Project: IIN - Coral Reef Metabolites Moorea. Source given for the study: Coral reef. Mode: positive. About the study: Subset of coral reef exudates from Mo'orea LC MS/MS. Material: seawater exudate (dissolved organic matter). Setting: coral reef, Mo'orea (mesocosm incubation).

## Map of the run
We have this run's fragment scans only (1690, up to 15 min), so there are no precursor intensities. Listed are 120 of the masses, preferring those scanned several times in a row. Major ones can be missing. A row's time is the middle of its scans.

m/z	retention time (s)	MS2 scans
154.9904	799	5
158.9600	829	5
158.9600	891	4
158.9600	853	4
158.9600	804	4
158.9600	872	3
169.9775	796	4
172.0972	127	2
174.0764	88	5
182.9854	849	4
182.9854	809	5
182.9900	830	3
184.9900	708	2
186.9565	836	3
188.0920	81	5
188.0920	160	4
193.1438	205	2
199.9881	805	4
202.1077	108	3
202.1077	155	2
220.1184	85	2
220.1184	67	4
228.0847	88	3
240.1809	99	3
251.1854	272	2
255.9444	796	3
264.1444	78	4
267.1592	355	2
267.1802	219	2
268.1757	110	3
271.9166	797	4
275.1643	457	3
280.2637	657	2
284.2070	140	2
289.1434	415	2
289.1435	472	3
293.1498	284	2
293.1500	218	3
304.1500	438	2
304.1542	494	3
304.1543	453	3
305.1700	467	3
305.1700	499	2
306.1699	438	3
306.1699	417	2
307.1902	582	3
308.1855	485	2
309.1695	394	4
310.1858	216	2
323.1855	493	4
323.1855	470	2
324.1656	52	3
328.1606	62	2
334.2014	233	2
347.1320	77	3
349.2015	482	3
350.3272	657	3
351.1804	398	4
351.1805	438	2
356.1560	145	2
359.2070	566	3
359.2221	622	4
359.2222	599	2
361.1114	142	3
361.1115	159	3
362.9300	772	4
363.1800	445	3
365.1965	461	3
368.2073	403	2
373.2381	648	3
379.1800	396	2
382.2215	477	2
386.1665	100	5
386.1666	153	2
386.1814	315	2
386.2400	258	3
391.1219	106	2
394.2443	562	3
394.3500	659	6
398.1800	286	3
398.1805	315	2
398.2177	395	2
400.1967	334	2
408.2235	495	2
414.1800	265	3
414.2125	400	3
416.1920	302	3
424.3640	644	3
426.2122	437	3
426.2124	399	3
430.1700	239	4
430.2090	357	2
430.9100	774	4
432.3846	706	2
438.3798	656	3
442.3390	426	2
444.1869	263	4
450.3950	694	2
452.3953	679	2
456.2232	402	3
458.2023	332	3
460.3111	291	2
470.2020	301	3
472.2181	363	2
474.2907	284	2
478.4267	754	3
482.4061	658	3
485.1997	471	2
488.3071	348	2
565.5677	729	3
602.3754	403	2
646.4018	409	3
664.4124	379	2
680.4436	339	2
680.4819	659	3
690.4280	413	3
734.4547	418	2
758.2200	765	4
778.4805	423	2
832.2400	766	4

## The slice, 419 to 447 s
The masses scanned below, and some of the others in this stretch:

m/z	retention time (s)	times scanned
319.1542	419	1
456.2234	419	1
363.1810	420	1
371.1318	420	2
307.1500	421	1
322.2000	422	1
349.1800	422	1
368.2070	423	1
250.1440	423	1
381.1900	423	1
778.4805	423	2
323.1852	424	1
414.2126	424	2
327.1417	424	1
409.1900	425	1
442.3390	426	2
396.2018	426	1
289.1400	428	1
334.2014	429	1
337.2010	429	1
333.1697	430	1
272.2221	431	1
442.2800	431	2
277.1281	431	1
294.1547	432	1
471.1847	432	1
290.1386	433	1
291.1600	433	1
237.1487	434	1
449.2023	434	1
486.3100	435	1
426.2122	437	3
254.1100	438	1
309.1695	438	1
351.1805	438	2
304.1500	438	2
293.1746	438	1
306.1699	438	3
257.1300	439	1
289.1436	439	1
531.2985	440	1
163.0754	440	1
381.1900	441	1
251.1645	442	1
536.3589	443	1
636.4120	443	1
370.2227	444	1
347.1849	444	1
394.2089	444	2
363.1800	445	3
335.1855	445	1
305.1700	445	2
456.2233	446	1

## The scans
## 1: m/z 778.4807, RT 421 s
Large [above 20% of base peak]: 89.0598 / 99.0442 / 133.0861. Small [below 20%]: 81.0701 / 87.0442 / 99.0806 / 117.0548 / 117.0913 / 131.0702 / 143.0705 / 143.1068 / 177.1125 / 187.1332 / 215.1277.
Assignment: C35H72NO17+; most likely C35H68O17 as [M+NH4]+. No structure assigned. Estimated probability 0.99.
Chance of each structure for C35H68O17 [M+NH4]+: C#CCOCCOCCOCCOCCOCCOCCOCCOCCOCCOCCOCCOCCOCCOCCOCCOCCO: 0.16; none of these: 0.84
Annotated peaks: 81.0701 C6H9+; 87.0442 C4H7O2+; 89.0598 C4H9O2+; 99.0442 C5H7O2+; 99.0806 C6H11O+; 117.0548 C5H9O3+; 133.0861 C6H13O3+; 143.1068 C8H15O2+; 177.1125 C8H17O4+; 215.1277 C11H19O4+

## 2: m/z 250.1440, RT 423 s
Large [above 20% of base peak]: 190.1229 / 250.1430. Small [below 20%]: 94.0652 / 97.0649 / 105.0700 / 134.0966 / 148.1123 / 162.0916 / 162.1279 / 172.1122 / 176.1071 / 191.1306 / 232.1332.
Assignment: Composition C14H20NO3+; not identified further. Estimated probability 1.00.
Annotated peaks: 94.0652 C6H8N+; 97.0649 C6H9O+; 134.0966 C9H12N+; 148.1123 C10H14N+; 162.0916 C10H12NO+ loss of C4H8O2; 162.1279 C11H16N+ loss of C3H4O3; 172.1122 C12H14N+ loss of C2H6O3; 176.1071 C11H14NO+ loss of C3H6O2; 190.1229 C12H16NO+ loss of C2H4O2; 191.1306 C12H17NO+•; 232.1332 C14H18NO2+ loss of H2O; 250.1430 C14H20NO3+ (precursor)

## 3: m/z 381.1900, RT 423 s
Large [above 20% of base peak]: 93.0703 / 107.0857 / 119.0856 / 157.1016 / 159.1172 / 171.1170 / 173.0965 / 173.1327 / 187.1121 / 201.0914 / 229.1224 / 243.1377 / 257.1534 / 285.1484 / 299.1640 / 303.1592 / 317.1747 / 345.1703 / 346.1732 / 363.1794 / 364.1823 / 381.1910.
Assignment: C20H29O7+; most likely C20H28O7 as [M+H]+. No structure assigned. Estimated probability 0.96.
Annotated peaks: 93.0703 C7H9+; 107.0857 C8H11+; 119.0856 C9H11+; 157.1016 C12H13+; 159.1172 C12H15+; 171.1170 C13H15+; 173.0965 C12H13O+; 173.1327 C13H17+; 187.1121 C13H15O+; 201.0914 C13H13O2+; 229.1224 C15H17O2+; 243.1377 C16H19O2+; 257.1534 C17H21O2+; 285.1484 C18H21O3+; 299.1640 C19H23O3+; 303.1592 C18H23O4+ loss of C2H6O3; 317.1747 C19H25O4+ loss of CH2O2 + H2O; 345.1703 C20H25O5+ loss of 2 H2O; 363.1794 C20H27O6+ loss of H2O; 381.1910 C20H29O7+ (precursor)

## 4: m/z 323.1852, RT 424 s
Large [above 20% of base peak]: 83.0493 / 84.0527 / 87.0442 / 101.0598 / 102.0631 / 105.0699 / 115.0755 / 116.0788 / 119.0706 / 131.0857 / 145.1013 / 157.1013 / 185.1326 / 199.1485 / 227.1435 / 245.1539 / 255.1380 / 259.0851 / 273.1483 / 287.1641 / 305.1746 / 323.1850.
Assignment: Ion formula probably C18H27O5+. Estimated probability 0.84.
Annotated peaks: 83.0493 C5H7O+; 87.0442 C4H7O2+; 101.0598 C5H9O2+; 105.0699 C8H9+; 115.0755 C6H11O2+; 119.0706 C5H11O3+; 131.0857 C10H11+; 145.1013 C11H13+; 157.1013 C12H13+; 185.1326 C14H17+; 199.1485 C15H19+; 227.1435 C16H19O+; 245.1539 C16H21O2+ loss of C2H6O3; 255.1380 C17H19O2+; 273.1483 C17H21O3+; 287.1641 C18H23O3+ loss of 2 H2O; 305.1746 C18H25O4+ loss of H2O; 323.1850 C18H27O5+ (precursor)

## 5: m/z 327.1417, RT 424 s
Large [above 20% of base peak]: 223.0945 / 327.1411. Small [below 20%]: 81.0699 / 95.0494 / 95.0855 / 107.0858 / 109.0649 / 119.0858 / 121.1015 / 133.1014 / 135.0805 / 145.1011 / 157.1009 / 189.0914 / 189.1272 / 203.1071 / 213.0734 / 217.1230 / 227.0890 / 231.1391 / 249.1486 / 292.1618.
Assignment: C14H24NaO7+; most likely C14H24O7 as [M+Na]+. No structure assigned. Estimated probability 0.95.
Annotated peaks: 81.0699 C6H9+; 95.0494 C6H7O+; 95.0855 C7H11+; 107.0858 C8H11+; 109.0649 C7H9O+; 119.0858 C9H11+; 121.1015 C9H13+; 133.1014 C10H13+; 135.0805 C9H11O+; 145.1011 C11H13+; 157.1009 C12H13+; 189.0914 C12H13O2+; 189.1272 C13H17O+; 203.1071 C13H15O2+; 213.0734 C8H14NaO5+; 223.0945 C10H16NaO4+; 227.0890 C9H16NaO5+; 327.1411 C14H24NaO7+ (precursor)

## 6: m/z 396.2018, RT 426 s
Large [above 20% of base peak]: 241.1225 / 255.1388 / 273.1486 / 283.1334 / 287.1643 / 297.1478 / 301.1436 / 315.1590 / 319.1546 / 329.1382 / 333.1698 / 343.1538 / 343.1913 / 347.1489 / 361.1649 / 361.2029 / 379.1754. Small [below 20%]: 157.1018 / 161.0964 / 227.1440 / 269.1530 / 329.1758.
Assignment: Composition C20H30NO7+; not identified further. Estimated probability 1.00.
Annotated peaks: 157.1018 C12H13+; 161.0964 C11H13O+; 227.1440 C16H19O+; 255.1388 C17H19O2+; 269.1530 C18H21O2+; 273.1486 C17H21O3+; 283.1334 C18H19O3+; 287.1643 C18H23O3+; 297.1478 C19H21O3+; 301.1436 C18H21O4+; 315.1590 C19H23O4+; 319.1546 C18H23O5+ loss of C2H7NO2; 329.1382 C19H21O5+; 333.1698 C19H25O5+ loss of CH5NO2; 343.1538 C20H23O5+ loss of 2 H2O + NH3; 347.1489 C19H23O6+; 361.1649 C20H25O6+ loss of H2O + NH3; 379.1754 C20H27O7+ loss of NH3

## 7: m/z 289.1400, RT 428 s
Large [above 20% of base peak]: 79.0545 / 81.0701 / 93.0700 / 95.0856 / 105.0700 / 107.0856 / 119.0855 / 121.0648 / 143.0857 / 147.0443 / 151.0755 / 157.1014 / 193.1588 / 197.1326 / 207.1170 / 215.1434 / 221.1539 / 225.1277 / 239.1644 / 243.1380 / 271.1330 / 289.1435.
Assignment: Fragments with one fitting formula: 121.0648 C8H9O+, 119.0855 C9H11+, 107.0856 C8H11+, 105.0700 C8H9+, 95.0856 C7H11+, 93.0700 C7H9+, 81.0701 C6H9+, 79.0545 C6H7+.

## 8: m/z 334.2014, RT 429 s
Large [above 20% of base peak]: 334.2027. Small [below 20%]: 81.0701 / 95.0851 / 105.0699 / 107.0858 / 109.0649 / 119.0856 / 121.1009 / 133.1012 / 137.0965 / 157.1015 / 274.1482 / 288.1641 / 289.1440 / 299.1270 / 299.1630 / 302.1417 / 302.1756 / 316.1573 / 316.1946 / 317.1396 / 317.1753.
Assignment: Composition C19H28NO4+; not identified further. Estimated probability 0.99.
Annotated peaks: 81.0701 C6H9+; 95.0851 C7H11+; 105.0699 C8H9+; 107.0858 C8H11+; 109.0649 C7H9O+; 119.0856 C9H11+; 121.1009 C9H13+; 133.1012 C10H13+; 137.0965 C9H13O+; 157.1015 C12H13+; 289.1440 C17H21O4+ loss of C2H7N; 302.1756 C18H24NO3+ loss of CH4O; 317.1753 C19H25O4+ loss of NH3; 334.2027 C19H28NO4+ (precursor)

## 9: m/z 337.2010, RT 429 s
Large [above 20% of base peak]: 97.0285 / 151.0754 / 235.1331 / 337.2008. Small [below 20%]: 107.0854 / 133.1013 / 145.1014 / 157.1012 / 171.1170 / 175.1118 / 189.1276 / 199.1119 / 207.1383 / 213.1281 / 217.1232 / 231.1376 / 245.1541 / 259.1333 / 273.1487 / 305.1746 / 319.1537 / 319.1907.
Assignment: Composition C19H29O5+; not identified further. Estimated probability 1.00.
Annotated peaks: 97.0285 C5H5O2+; 107.0854 C8H11+; 133.1013 C10H13+; 145.1014 C11H13+; 151.0754 C9H11O2+; 157.1012 C12H13+; 171.1170 C13H15+; 175.1118 C12H15O+; 189.1276 C13H17O+; 207.1383 C13H19O2+; 217.1232 C14H17O2+; 231.1376 C15H19O2+; 235.1331 C14H19O3+; 245.1541 C16H21O2+ loss of C3H8O3; 259.1333 C16H19O3+; 273.1487 C17H21O3+; 305.1746 C18H25O4+ loss of CH4O; 319.1907 C19H27O4+ loss of H2O; 337.2008 C19H29O5+ (precursor)

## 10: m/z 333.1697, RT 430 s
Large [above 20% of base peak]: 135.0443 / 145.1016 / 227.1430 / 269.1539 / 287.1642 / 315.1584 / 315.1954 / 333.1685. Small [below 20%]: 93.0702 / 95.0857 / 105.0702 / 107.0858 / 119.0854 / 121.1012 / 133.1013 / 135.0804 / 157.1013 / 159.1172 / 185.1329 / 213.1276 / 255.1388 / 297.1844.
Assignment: Composition C19H25O5+; not identified further. Estimated probability 1.00.
Annotated peaks: 93.0702 C7H9+; 95.0857 C7H11+; 105.0702 C8H9+; 107.0858 C8H11+; 119.0854 C9H11+; 121.1012 C9H13+; 133.1013 C10H13+; 135.0443 C8H7O2+; 135.0804 C9H11O+; 145.1016 C11H13+; 157.1013 C12H13+; 159.1172 C12H15+; 185.1329 C14H17+; 213.1276 C15H17O+; 227.1430 C16H19O+; 255.1388 C17H19O2+ loss of C2H6O3; 269.1539 C18H21O2+ loss of CH2O2 + H2O; 287.1642 C18H23O3+ loss of CH2O2; 315.1584 C19H23O4+ loss of H2O; 333.1685 C19H25O5+ (precursor)

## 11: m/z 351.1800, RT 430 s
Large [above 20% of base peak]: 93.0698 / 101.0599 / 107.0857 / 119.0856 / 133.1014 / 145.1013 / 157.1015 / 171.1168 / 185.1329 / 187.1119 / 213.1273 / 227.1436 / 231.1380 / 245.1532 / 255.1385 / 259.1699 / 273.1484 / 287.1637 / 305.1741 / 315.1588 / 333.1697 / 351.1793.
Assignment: Composition C19H27O6+; not identified further. Estimated probability 1.00.
Annotated peaks: 93.0698 C7H9+; 101.0599 C5H9O2+; 107.0857 C8H11+; 119.0856 C9H11+; 133.1014 C10H13+; 145.1013 C11H13+; 157.1015 C12H13+; 171.1168 C13H15+; 185.1329 C14H17+; 187.1119 C13H15O+; 213.1273 C15H17O+; 227.1436 C16H19O+; 231.1380 C15H19O2+; 245.1532 C16H21O2+; 255.1385 C17H19O2+; 259.1699 C17H23O2+ loss of C2H4O4; 273.1484 C17H21O3+ loss of C2H6O3; 287.1637 C18H23O3+ loss of CH2O2 + H2O; 305.1741 C18H25O4+ loss of CH2O2; 315.1588 C19H23O4+ loss of 2 H2O; 333.1697 C19H25O5+ loss of H2O; 351.1793 C19H27O6+ (precursor)

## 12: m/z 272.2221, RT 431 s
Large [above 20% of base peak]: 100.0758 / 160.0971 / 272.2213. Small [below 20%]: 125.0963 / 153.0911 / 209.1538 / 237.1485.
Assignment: C15H30NO3+; most likely C15H29NO3 as [M+H]+. No structure assigned. Estimated probability 0.95.
Annotated peaks: 100.0758 C5H10NO+; 160.0971 C7H14NO3+; 209.1538 C13H21O2+; 272.2213 C15H30NO3+ (precursor)

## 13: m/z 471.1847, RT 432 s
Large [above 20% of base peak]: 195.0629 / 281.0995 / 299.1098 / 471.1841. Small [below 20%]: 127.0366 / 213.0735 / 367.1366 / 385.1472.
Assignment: Likely CC(O)CC(=O)OC(C)CC(=O)OC(C)CC(=O)OC(C)CC(=O)OC(C)CC(=O)O (C20H32O11, [M+Na]+). Estimated probability 0.78. Class: Carboxylic acids and derivatives.
Chance of each structure for C20H32O11 [M+Na]+: CC(O)CC(=O)OC(C)CC(=O)OC(C)CC(=O)OC(C)CC(=O)OC(C)CC(=O)O: 0.78; none of these: 0.22
Annotated peaks: 195.0629 C8H12NaO4+; 213.0735 C8H14NaO5+; 281.0995 C12H18NaO6+; 299.1098 C12H20NaO7+; 367.1366 C16H24NaO8+; 385.1472 C16H26NaO9+ loss of C4H6O2; 471.1841 C20H32NaO11+ (precursor)

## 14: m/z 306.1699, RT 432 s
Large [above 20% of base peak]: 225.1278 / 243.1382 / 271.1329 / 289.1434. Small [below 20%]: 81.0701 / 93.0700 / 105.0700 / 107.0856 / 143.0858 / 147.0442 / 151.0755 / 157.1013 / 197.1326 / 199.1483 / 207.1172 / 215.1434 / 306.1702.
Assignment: Level 3: related to the [M+NH4]+ ion of 11a-Hydroxy-4,4,9-trimethyl-9-vinyl-1,2,3,4,9,10,11,11a-octahydrodibenzo[c,e]oxepine-5,7-dione, C=CC1(C)C=C2C(=O)OC(=O)C3=C(CCCC3(C)C)C2(O)CC1, with -C2H4 (-28.0313 Da). That gives C17H20O4 ([M+NH4]+). The link is tentative.
Annotated peaks: 93.0700 C7H9+; 105.0700 C8H9+; 107.0856 C8H11+; 143.0858 C11H11+; 157.1013 C12H13+; 197.1326 C15H17+; 207.1172 C16H15+; 225.1278 C16H17O+; 243.1382 C16H19O2+ loss of CH5NO2; 271.1329 C17H19O3+ loss of H2O + NH3; 289.1434 C17H21O4+ loss of NH3; 306.1702 C17H24NO4+ (precursor)

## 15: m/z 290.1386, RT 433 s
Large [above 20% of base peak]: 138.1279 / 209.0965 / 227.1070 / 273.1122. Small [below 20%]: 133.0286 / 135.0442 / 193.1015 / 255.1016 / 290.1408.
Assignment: Composition C16H20NO4+; not identified further. Estimated probability 1.00.
Annotated peaks: 133.0286 C8H5O2+; 135.0442 C8H7O2+; 209.0965 C15H13O+; 227.1070 C15H15O2+ loss of CH5NO2; 255.1016 C16H15O3+ loss of H2O + NH3; 273.1122 C16H17O4+ loss of NH3; 290.1408 C16H20NO4+ (precursor)

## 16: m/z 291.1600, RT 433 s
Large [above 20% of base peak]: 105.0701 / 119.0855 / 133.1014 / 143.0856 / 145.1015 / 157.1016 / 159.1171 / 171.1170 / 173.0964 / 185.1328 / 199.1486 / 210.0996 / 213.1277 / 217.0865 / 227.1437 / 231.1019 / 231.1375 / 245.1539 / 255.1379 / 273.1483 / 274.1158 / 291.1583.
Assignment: Composition C17H23O4+; not identified further. Estimated probability 1.00.
Annotated peaks: 105.0701 C8H9+; 119.0855 C9H11+; 133.1014 C10H13+; 143.0856 C11H11+; 145.1015 C11H13+; 157.1016 C12H13+; 159.1171 C12H15+; 171.1170 C13H15+; 173.0964 C12H13O+; 185.1328 C14H17+; 199.1486 C15H19+ loss of C2H4O4; 213.1277 C15H17O+ loss of C2H6O3; 217.0865 C13H13O3+ loss of C4H10O; 227.1437 C16H19O+ loss of CH2O2 + H2O; 231.1019 C14H15O3+ loss of C3H8O; 231.1375 C15H19O2+ loss of C2H4O2; 245.1539 C16H21O2+ loss of CH2O2; 255.1379 C17H19O2+ loss of 2 H2O; 273.1483 C17H21O3+ loss of H2O; 291.1583 C17H23O4+ (precursor)

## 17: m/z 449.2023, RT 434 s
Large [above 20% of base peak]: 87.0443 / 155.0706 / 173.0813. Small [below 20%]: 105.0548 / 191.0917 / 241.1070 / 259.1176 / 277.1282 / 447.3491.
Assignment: Appears at about the same time as scan 13, and together they fit one molecule, C20H32O11, as [M+Na]+ there and [M+H]+ here. So this ion is probably C20H33O11+.
Annotated peaks: 87.0443 C4H7O2+; 105.0548 C4H9O3+; 155.0706 C8H11O3+; 173.0813 C8H13O4+; 191.0917 C8H15O5+; 241.1070 C12H17O5+; 259.1176 C12H19O6+; 277.1282 C12H21O7+

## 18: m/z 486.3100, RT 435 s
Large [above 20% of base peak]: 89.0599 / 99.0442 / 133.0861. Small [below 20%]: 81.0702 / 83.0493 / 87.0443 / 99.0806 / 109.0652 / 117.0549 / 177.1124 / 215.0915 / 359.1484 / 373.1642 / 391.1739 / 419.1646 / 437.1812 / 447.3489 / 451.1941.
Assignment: Fragments with one fitting formula: 133.0861 C6H13O3+, 117.0549 C5H9O3+, 99.0806 C6H11O+, 99.0442 C5H7O2+, 89.0599 C4H9O2+, 87.0443 C4H7O2+, 81.0702 C6H9+. Candidate ion formulas, none certain: C22H48NO8S+ 0.09.

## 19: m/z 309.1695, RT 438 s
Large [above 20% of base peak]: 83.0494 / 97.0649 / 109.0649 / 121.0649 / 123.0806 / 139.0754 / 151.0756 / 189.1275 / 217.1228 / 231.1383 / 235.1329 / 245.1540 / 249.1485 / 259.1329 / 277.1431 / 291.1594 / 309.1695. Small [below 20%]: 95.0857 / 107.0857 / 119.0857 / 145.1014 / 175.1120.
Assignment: Composition C17H25O5+; not identified further. Estimated probability 0.99.
Annotated peaks: 83.0494 C5H7O+; 95.0857 C7H11+; 97.0649 C6H9O+; 107.0857 C8H11+; 109.0649 C7H9O+; 119.0857 C9H11+; 121.0649 C8H9O+; 123.0806 C8H11O+; 139.0754 C8H11O2+; 145.1014 C11H13+; 151.0756 C9H11O2+; 175.1120 C12H15O+; 189.1275 C13H17O+; 217.1228 C14H17O2+ loss of C3H8O3; 231.1383 C15H19O2+ loss of C2H6O3; 235.1329 C14H19O3+ loss of C3H6O2; 245.1540 C16H21O2+ loss of CH2O2 + H2O; 249.1485 C15H21O3+ loss of C2H4O2; 259.1329 C16H19O3+; 277.1431 C16H21O4+ loss of CH4O; 291.1594 C17H23O4+ loss of H2O; 309.1695 C17H25O5+ (precursor)

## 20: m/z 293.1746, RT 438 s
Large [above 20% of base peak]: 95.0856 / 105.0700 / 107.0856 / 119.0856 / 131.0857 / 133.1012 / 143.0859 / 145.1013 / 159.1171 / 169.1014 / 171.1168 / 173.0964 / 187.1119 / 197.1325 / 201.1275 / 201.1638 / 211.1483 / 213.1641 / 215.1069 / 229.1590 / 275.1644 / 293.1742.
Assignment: C17H25O4+; most likely C17H24O4 as [M+H]+. No structure assigned. Estimated probability 0.73.
Chance of each structure for C17H24O4 [M+H]+: CC12C(=O)OC3CC4CCCCC4C4(CCC1(O)OC4)C32 (in silico): 0.12; CC1CC2OC(=O)C3(C)CCCC(C)(C23)C12CCC(=O)O2: 0.06; CC1(C(=O)O)CCCC2(C)C3CCC(=O)C=C3C(O)CC12: 0.05; none of these: 0.77
Annotated peaks: 95.0856 C7H11+; 105.0700 C8H9+; 107.0856 C8H11+; 119.0856 C9H11+; 131.0857 C10H11+; 133.1012 C10H13+; 143.0859 C11H11+; 145.1013 C11H13+; 159.1171 C12H15+; 171.1168 C13H15+; 173.0964 C12H13O+; 187.1119 C13H15O+; 197.1325 C15H17+; 201.1275 C14H17O+ loss of C3H8O3; 201.1638 C15H21+ loss of C2H4O4; 211.1483 C16H19+; 213.1641 C16H21+ loss of CH4O4; 215.1069 C14H15O2+; 229.1590 C16H21O+ loss of CH2O2 + H2O; 275.1644 C17H23O3+ loss of H2O; 293.1742 C17H25O4+ (precursor)

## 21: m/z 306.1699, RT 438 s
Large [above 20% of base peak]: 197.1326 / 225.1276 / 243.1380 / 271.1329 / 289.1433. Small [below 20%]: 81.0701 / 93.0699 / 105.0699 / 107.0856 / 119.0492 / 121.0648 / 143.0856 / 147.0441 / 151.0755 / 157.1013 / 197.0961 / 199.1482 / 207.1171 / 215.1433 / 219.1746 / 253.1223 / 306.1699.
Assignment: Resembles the [M+NH4]+ spectrum of 11a-Hydroxy-4,4,9-trimethyl-9-vinyl-1,2,3,4,9,10,11,11a-octahydrodibenzo[c,e]oxepine-5,7-dione (C=CC1(C)C=C2C(=O)OC(=O)C3=C(CCCC3(C)C)C2(O)CC1, m/z 334.2013); the precursor differs by -C2H4. Likely C17H20O4, observed as [M+NH4]+. The link is tentative.
Annotated peaks: 93.0699 C7H9+; 105.0699 C8H9+; 107.0856 C8H11+; 143.0856 C11H11+; 157.1013 C12H13+; 197.0961 C14H13O+; 197.1326 C15H17+; 207.1171 C16H15+; 225.1276 C16H17O+; 243.1380 C16H19O2+ loss of CH5NO2; 253.1223 C17H17O2+ loss of 2 H2O + NH3; 271.1329 C17H19O3+ loss of H2O + NH3; 289.1433 C17H21O4+ loss of NH3; 306.1699 C17H24NO4+ (precursor)

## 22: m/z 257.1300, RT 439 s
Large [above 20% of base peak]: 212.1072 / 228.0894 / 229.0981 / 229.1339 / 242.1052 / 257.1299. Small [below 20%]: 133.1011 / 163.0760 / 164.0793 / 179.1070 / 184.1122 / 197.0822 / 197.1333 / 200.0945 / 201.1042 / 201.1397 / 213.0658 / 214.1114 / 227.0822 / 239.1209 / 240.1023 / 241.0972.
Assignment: Composition C15H17N2O2+; not identified further. Estimated probability 1.00.
Annotated peaks: 133.1011 C10H13+; 163.0760 C10H11O2+ loss of C5H6N2; 179.1070 C11H15O2+ loss of C4H2N2; 184.1122 C13H14N+ loss of C2H3NO2; 200.0945 C12H12N2O+•; 201.1397 C13H17N2+ loss of C2O2; 212.1072 C14H14NO+ loss of CH3NO; 213.0658 C12H9N2O2+ loss of C3H8; 227.0822 C13H11N2O2+ loss of C2H6; 228.0894 C13H12N2O2+•; 229.0981 C13H13N2O2+ loss of C2H4; 229.1339 C14H17N2O+ loss of CO; 240.1023 C15H14NO2+ loss of NH3; 241.0972 C14H13N2O2+ loss of CH4; 242.1052 C14H14N2O2+•; 257.1299 C15H17N2O2+ (precursor)

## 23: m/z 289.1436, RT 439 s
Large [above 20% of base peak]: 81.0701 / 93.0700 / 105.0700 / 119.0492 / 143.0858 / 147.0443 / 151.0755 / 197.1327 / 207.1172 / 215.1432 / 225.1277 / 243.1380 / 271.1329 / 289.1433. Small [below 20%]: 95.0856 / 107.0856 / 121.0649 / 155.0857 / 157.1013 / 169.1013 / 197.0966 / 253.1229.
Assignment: Appears at about the same time as scan 14, and the two masses fit one molecule, C17H20O4, as [M+NH4]+ there and [M+H]+ here. That would make the ion C17H21O4+.
Annotated peaks: 81.0701 C6H9+; 93.0700 C7H9+; 105.0700 C8H9+; 107.0856 C8H11+; 119.0492 C8H7O+; 121.0649 C8H9O+; 143.0858 C11H11+; 155.0857 C12H11+; 157.1013 C12H13+; 169.1013 C13H13+; 197.0966 C14H13O+ loss of C3H8O3; 197.1327 C15H17+ loss of C2H4O4; 207.1172 C16H15+; 215.1432 C15H19O+ loss of C2H2O3; 225.1277 C16H17O+ loss of CH2O2 + H2O; 243.1380 C16H19O2+ loss of CH2O2; 253.1229 C17H17O2+ loss of 2 H2O; 271.1329 C17H19O3+ loss of H2O; 289.1433 C17H21O4+ (precursor)

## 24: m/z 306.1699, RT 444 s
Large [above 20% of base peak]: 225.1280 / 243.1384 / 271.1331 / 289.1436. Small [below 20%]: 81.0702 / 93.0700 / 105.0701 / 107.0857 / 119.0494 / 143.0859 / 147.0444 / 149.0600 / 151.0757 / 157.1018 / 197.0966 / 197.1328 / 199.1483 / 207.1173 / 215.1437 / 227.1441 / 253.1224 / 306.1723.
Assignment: Level 3: related to the [M+NH4]+ ion of 11a-Hydroxy-4,4,9-trimethyl-9-vinyl-1,2,3,4,9,10,11,11a-octahydrodibenzo[c,e]oxepine-5,7-dione, C=CC1(C)C=C2C(=O)OC(=O)C3=C(CCCC3(C)C)C2(O)CC1, with -C2H4 (-28.0313 Da). So [M+NH4]+ of C17H20O4. The link is tentative.
Annotated peaks: 93.0700 C7H9+; 105.0701 C8H9+; 107.0857 C8H11+; 143.0859 C11H11+; 157.1018 C12H13+; 197.0966 C14H13O+; 197.1328 C15H17+; 207.1173 C16H15+; 225.1280 C16H17O+; 227.1441 C16H19O+ loss of CH5NO3; 243.1384 C16H19O2+ loss of CH5NO2; 253.1224 C17H17O2+ loss of 2 H2O + NH3; 271.1331 C17H19O3+ loss of H2O + NH3; 289.1436 C17H21O4+ loss of NH3; 306.1723 C17H24NO4+ (precursor)

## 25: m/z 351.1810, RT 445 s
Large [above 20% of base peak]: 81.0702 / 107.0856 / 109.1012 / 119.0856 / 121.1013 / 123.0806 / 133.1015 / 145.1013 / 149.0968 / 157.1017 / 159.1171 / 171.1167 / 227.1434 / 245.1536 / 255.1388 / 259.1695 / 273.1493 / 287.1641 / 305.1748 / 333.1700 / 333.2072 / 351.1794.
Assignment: Composition C19H27O6+; not identified further. Estimated probability 1.00.
Annotated peaks: 81.0702 C6H9+; 107.0856 C8H11+; 109.1012 C8H13+; 119.0856 C9H11+; 121.1013 C9H13+; 123.0806 C8H11O+; 133.1015 C10H13+; 145.1013 C11H13+; 149.0968 C10H13O+; 157.1017 C12H13+; 159.1171 C12H15+; 171.1167 C13H15+; 227.1434 C16H19O+; 245.1536 C16H21O2+; 255.1388 C17H19O2+; 259.1695 C17H23O2+ loss of C2H4O4; 273.1493 C17H21O3+ loss of C2H6O3; 287.1641 C18H23O3+ loss of CH2O2 + H2O; 305.1748 C18H25O4+ loss of CH2O2; 333.1700 C19H25O5+ loss of H2O; 351.1794 C19H27O6+ (precursor)

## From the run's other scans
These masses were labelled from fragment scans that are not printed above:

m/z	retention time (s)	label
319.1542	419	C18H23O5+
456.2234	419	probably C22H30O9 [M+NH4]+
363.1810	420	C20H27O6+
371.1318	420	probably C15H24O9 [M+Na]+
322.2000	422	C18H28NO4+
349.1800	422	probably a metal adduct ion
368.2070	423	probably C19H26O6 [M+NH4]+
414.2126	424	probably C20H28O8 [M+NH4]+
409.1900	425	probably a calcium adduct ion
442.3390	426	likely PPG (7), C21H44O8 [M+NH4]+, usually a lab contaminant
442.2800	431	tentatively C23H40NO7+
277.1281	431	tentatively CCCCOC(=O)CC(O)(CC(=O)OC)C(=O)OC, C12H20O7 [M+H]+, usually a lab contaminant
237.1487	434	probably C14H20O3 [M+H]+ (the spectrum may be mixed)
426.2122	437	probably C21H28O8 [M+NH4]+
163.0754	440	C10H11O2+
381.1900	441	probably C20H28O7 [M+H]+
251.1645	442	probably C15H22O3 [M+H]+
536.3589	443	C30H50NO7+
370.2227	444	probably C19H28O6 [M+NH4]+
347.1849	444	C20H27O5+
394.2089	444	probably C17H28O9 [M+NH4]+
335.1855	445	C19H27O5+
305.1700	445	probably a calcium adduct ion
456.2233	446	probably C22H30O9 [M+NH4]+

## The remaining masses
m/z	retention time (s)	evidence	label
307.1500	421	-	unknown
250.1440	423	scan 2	C14H20NO3+
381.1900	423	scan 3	probably C20H28O7 [M+H]+
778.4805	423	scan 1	probably C35H68O17 [M+NH4]+, in a PEG-type series, so probably a contaminant
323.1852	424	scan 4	tentatively C18H27O5+
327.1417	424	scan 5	probably C14H24O7 [M+Na]+
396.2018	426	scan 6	C20H30NO7+
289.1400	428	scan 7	unknown
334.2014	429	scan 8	C19H28NO4+
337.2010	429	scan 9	C19H29O5+
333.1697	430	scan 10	C19H25O5+
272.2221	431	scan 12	probably C15H29NO3 [M+H]+
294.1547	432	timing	probably [M+NH4]+ of the molecule that gives 277.1281 (tentatively CCCCOC(=O)CC(O)(CC(=O)OC)C(=O)OC), usually a lab contaminant
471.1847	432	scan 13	likely CC(O)CC(=O)OC(C)CC(=O)OC(C)CC(=O)OC(C)CC(=O)OC(C)CC(=O)O, C20H32O11 [M+Na]+
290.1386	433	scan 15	C16H20NO4+
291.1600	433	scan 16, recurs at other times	C17H23O4+ (perhaps background, or a peak's tail)
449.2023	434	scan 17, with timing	probably [M+H]+ of the molecule that gives 471.1847 (C20H32O11)
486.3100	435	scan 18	unknown
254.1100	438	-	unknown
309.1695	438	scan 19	C17H25O5+
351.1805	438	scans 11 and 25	C19H27O6+
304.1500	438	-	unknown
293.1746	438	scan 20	probably C17H24O4 [M+H]+
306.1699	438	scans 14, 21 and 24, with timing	probably [M+NH4]+ of the molecule that gives 289.1436 (C17H20O4)
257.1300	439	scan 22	C15H17N2O2+
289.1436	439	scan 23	probably C17H20O4 [M+H]+
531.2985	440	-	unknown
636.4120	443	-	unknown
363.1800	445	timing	probably [M+H-H2O]+ of the molecule that gives 381.1900 (C20H28O7)

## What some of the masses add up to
- At 431 s, 2 masses probably come from one molecule, tentatively CCCCOC(=O)CC(O)(CC(=O)OC)C(=O)OC (C12H20O7), usually a lab contaminant: 277.1281 [M+H]+ and 294.1547 [M+NH4]+.
- At 432 s, 2 masses probably come from one molecule, likely CC(O)CC(=O)OC(C)CC(=O)OC(C)CC(=O)OC(C)CC(=O)OC(C)CC(=O)O (C20H32O11): 471.1847 [M+Na]+ and 449.2023 [M+H]+.
- At 439 s, 2 masses probably come from one molecule, C17H20O4: 289.1436 [M+H]+ and 306.1699 [M+NH4]+.
- At 441 s, 2 masses probably come from one molecule, C20H28O7: 381.1900 [M+H]+ and 363.1800 [M+H-H2O]+.